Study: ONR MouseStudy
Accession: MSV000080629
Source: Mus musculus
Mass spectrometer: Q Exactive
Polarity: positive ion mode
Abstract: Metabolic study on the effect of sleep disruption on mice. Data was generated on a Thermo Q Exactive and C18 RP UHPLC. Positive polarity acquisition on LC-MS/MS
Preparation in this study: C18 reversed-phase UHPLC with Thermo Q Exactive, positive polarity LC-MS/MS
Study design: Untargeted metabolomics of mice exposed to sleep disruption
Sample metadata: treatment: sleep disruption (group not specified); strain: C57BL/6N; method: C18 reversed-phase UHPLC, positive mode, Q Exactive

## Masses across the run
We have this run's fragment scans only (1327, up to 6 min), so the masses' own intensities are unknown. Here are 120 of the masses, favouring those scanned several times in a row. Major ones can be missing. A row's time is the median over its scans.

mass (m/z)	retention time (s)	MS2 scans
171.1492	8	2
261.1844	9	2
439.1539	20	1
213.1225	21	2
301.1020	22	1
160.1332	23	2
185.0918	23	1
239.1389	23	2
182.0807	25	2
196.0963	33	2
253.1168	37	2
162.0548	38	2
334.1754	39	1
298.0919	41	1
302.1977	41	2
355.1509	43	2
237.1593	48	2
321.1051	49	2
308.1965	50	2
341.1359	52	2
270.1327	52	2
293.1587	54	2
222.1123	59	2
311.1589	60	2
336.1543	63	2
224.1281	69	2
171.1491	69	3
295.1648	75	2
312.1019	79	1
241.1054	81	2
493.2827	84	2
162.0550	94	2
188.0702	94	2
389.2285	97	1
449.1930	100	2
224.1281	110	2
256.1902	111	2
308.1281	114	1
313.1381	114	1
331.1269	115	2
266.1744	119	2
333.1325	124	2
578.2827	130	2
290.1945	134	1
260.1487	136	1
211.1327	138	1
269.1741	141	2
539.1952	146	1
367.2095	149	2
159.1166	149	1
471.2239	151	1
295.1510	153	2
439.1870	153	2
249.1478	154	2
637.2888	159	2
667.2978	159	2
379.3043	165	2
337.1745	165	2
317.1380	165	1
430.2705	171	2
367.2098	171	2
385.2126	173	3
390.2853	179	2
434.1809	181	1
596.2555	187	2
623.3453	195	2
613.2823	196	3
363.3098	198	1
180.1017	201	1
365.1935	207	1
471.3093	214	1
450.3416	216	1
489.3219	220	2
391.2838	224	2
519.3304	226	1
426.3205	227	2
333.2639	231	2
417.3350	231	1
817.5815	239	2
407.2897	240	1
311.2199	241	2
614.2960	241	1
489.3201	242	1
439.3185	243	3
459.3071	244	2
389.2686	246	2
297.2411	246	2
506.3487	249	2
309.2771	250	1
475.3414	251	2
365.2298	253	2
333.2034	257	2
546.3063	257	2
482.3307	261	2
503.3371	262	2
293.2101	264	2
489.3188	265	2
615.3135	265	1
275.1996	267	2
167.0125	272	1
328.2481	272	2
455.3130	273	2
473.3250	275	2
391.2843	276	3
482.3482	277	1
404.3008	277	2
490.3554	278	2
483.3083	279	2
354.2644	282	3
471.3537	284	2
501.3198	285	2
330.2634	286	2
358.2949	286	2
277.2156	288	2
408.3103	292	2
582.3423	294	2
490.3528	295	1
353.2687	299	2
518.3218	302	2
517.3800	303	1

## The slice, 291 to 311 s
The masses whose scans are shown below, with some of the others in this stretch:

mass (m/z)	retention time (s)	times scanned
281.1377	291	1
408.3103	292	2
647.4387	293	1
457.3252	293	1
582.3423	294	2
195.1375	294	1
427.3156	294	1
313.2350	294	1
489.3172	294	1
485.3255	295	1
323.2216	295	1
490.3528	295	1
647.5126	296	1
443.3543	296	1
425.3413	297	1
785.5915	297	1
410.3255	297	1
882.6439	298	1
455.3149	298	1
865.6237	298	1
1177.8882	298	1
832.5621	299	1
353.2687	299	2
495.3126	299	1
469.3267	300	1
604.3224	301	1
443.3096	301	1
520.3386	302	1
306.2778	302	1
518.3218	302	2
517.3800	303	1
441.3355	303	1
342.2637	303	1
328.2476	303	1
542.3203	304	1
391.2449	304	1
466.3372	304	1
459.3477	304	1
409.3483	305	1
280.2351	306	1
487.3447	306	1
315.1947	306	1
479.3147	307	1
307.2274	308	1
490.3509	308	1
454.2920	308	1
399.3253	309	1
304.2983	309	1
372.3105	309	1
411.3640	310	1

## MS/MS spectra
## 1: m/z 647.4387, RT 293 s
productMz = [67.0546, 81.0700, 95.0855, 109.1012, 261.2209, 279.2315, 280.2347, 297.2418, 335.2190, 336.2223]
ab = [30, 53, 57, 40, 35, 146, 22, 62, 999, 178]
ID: Low-mass fragments fit 95.0855 C7H11+, 81.0700 C6H9+. Formula: undetermined. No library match.

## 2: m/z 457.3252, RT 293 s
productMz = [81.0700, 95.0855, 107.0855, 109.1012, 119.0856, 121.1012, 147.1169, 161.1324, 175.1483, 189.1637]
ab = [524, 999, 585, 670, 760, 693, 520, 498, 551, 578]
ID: Tentative formulas, best first: C30H43F2O+ 0.82; C24H45N2O6+ 0.16. Under C30H43F2O+: assigned product ions: 161.1324 C12H17+, 109.1012 C8H13+, 95.0855 C7H11+, 81.0700 C6H9+. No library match.

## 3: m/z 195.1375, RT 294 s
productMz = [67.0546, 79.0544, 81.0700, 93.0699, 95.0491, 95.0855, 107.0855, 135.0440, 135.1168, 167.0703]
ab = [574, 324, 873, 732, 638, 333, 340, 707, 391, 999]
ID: Ion formula C12H19O2+; adduct and structure open.
Annotated peaks: 67.0546 = C5H7+; 79.0544 = C6H7+; 81.0700 = C6H9+; 93.0699 = C7H9+; 95.0491 = C6H7O+; 95.0855 = C7H11+; 107.0855 = C8H11+ loss of C4H8O2; 135.1168 = C10H15+ loss of C2H4O2

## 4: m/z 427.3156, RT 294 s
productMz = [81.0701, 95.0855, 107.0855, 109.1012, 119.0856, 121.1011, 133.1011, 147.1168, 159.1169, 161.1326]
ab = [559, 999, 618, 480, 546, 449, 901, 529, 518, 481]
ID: Tentative formulas, best first: C23H43N2O5+ 0.74; C26H44NaO3+ 0.25. If right, neutral C23H42N2O5, [M+H]+. Under C23H43N2O5+: assigned ions: 161.1326 C12H17+, 159.1169 C12H15+, 147.1168 C11H15+, 119.0856 C9H11+, 109.1012 C8H13+, 107.0855 C8H11+, 95.0855 C7H11+, 81.0701 C6H9+. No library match.

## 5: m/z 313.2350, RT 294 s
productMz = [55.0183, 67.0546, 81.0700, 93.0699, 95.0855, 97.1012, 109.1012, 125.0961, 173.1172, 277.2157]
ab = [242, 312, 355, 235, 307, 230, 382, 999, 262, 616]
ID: A weak lead: FA 18:2;O2, C18H32O4, [M+H]+.
Annotated peaks: 55.0183 = C3H3O+; 67.0546 = C5H7+; 81.0700 = C6H9+; 93.0699 = C7H9+; 95.0855 = C7H11+; 97.1012 = C7H13+; 109.1012 = C8H13+; 125.0961 = C8H13O+; 173.1172 = C9H17O3+; 277.2157 = C18H29O2+ loss of 2 H2O

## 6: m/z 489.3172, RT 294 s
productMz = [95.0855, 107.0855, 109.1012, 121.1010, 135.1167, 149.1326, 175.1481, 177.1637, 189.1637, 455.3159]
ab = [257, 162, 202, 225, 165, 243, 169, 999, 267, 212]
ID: Best ion formula, uncertain: C29H45O6+.
Annotated peaks: 95.0855 = C7H11+; 107.0855 = C8H11+; 109.1012 = C8H13+; 135.1167 = C10H15+; 149.1326 = C11H17+; 175.1481 = C13H19+; 177.1637 = C13H21+; 189.1637 = C14H21+

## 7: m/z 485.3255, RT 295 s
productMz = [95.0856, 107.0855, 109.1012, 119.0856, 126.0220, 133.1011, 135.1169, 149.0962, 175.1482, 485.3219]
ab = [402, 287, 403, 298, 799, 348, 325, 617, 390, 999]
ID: Low-mass fragments fit 135.1169 C10H15+, 119.0856 C9H11+, 109.1012 C8H13+, 107.0855 C8H11+, 95.0856 C7H11+. Formula: undetermined. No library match.

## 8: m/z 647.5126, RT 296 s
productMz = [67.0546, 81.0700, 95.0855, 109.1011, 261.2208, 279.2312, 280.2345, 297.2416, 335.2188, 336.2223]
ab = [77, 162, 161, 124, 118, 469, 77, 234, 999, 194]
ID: Low-mass fragments fit 109.1011 C8H13+, 95.0855 C7H11+, 81.0700 C6H9+, 67.0546 C5H7+. Tentative formulas, best first: C35H72N2O6P+ 0.13. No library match.

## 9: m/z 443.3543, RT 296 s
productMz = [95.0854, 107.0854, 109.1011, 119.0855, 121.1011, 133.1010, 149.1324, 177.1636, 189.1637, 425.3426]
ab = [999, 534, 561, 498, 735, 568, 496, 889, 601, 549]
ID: C29H47O3+; most likely C29H46O3 as [M+H]+. No structure assigned.
Annotated peaks: 95.0854 = C7H11+; 107.0854 = C8H11+; 109.1011 = C8H13+; 119.0855 = C9H11+; 149.1324 = C11H17+; 177.1636 = C13H21+; 189.1637 = C14H21+; 425.3426 = C29H45O2+ loss of H2O

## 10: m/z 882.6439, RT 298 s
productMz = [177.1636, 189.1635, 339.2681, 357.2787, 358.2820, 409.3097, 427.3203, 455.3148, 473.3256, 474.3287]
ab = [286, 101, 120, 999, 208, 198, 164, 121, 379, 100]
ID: Best ion formula, uncertain: C53H88NO9+.
Annotated peaks: 177.1636 = C13H21+; 189.1635 = C14H21+; 339.2681 = C24H35O+; 357.2787 = C24H37O2+; 409.3097 = C28H41O2+; 427.3203 = C28H43O3+; 455.3148 = C29H43O4+; 473.3256 = C29H45O5+

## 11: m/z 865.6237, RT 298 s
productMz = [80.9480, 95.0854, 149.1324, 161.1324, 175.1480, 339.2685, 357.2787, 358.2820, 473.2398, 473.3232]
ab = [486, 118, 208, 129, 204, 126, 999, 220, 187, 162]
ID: Best ion formula, uncertain: C50H86N2NaO8+. This ion alone may not settle the call.
Annotated peaks: 95.0854 = C7H11+; 149.1324 = C11H17+; 161.1324 = C12H17+; 175.1480 = C13H19+; 339.2685 = C24H35O+

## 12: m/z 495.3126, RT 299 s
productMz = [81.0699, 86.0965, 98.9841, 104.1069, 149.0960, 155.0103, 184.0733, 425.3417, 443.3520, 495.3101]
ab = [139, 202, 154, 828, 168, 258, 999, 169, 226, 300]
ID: Low-mass fragments fit 104.1069 C5H14NO+, 86.0965 C5H12N+, 81.0699 C6H9+. Formula: undetermined. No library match.

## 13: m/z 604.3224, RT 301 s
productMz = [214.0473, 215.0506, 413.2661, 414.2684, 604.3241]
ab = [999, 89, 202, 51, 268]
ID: Best ion formula, uncertain: C34H47NNaO7+.
Annotated peaks: 214.0473 = C10H9NNaO3+; 604.3241 = C34H47NNaO7+ (precursor)
Candidates for C34H47NO7 [M+Na]+, with the chance of each: CC(CCC(=O)O)C1CCC2C3C(O)CC4CC(OC(=O)CC5C(=O)Nc6ccccc65)CCC4(C)C3CC(O)C12C (in silico) 0.23; other 0.77

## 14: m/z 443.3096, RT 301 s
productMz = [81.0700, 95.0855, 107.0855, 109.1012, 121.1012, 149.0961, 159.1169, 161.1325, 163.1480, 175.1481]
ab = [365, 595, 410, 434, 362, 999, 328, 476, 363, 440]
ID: Tentative formulas, best first: C23H43N2O6+ 0.56. If right, neutral C23H42N2O6, [M+H]+. Under C23H43N2O6+: peaks explained: 175.1481 C13H19+, 163.1480 C12H19+, 161.1325 C12H17+, 159.1169 C12H15+, 149.0961 C10H13O+, 109.1012 C8H13+, 107.0855 C8H11+, 95.0855 C7H11+, 81.0700 C6H9+. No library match.

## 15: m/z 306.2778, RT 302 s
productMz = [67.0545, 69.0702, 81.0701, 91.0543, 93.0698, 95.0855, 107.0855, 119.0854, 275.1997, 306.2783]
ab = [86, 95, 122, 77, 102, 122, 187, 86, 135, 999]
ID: Best ion formula, uncertain: C20H36NO+.
Annotated peaks: 67.0545 = C5H7+; 69.0702 = C5H9+; 81.0701 = C6H9+; 91.0543 = C7H7+; 93.0698 = C7H9+; 95.0855 = C7H11+; 107.0855 = C8H11+; 119.0854 = C9H11+; 306.2783 = C20H36NO+ (precursor)

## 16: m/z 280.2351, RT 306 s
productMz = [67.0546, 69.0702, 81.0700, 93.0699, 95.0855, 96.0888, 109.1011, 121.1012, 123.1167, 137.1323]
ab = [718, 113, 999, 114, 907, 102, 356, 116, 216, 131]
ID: Ion formula C18H31O2+; adduct and structure open. Likely class: Fatty Acyls. What was isolated is the M+1 isotope of that ion.

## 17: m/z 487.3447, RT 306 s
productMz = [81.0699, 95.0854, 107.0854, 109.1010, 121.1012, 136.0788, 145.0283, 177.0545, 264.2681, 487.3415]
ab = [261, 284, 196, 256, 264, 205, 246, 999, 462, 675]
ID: Low-mass fragments fit 109.1010 C8H13+, 107.0854 C8H11+, 95.0854 C7H11+, 81.0699 C6H9+. Formula: undetermined. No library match.

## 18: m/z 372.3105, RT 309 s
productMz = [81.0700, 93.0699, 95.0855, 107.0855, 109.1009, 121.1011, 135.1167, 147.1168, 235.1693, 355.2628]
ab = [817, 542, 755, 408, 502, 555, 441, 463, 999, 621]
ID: Ion formula C21H42NO4+; adduct and structure open.
Annotated peaks: 81.0700 = C6H9+; 93.0699 = C7H9+; 95.0855 = C7H11+; 107.0855 = C8H11+; 109.1009 = C8H13+; 135.1167 = C10H15+; 147.1168 = C11H15+

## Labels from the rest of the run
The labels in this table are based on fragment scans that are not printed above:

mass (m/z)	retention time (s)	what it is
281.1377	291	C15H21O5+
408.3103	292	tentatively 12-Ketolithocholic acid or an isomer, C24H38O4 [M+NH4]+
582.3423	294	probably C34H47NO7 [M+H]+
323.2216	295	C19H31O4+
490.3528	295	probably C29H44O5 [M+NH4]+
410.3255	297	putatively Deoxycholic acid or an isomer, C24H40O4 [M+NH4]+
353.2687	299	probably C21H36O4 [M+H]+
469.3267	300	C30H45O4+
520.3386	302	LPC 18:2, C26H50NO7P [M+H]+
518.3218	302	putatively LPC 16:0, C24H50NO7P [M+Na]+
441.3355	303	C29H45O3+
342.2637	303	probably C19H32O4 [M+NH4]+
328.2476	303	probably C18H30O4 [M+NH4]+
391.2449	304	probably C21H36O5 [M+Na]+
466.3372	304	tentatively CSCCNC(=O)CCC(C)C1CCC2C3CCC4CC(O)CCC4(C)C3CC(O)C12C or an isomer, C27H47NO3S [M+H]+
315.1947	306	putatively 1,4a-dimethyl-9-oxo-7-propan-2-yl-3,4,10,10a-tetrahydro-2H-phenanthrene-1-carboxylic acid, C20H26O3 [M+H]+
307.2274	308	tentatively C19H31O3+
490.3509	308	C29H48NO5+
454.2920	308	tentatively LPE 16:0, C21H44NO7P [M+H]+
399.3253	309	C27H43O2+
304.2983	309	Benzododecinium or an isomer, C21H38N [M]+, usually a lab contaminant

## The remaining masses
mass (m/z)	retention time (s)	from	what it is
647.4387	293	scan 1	unknown
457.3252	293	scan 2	unknown
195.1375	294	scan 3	C12H19O2+
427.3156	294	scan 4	unknown
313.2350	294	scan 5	tentatively FA 18:2;O2, C18H32O4 [M+H]+
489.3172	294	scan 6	tentatively C29H45O6+
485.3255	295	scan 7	unknown
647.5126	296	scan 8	unknown
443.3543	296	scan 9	probably C29H46O3 [M+H]+
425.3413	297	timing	probably [M+H-H2O]+ of the molecule that gives 443.3543 (C29H46O3)
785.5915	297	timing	probably [2M+H]+ of the molecule that gives 410.3255 (putatively Deoxycholic acid or an isomer)
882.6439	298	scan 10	tentatively C53H88NO9+
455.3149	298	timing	probably [M+H-H2O]+ of the molecule that gives 490.3528 (C29H44O5)
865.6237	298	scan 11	tentatively C50H86N2NaO8+
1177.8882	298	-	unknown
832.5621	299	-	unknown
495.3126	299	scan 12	unknown
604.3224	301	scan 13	tentatively C34H47NNaO7+
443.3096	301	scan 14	unknown
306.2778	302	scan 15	tentatively C20H36NO+
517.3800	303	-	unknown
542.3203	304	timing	probably [M+Na]+ of the molecule that gives 520.3386 (LPC 18:2)
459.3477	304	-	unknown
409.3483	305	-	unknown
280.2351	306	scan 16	perhaps an isotope peak of C18H31O2+
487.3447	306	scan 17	unknown
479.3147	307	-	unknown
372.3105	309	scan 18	C21H42NO4+
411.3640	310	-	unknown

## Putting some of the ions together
- At 295 s, 2 masses probably come from one molecule, C29H44O5: 490.3528 [M+NH4]+ and 455.3149 [M+H-H2O]+.
- At 296 s, 2 masses probably come from one molecule, C29H46O3: 443.3543 [M+H]+ and 425.3413 [M+H-H2O]+.
- At 297 s, 2 masses probably come from one molecule, putatively Deoxycholic acid or an isomer (C24H40O4): 410.3255 [M+NH4]+ and 785.5915 [2M+H]+.
- At 302 s, 2 masses probably come from one molecule, LPC 18:2 (C26H50NO7P): 520.3386 [M+H]+ and 542.3203 [M+Na]+.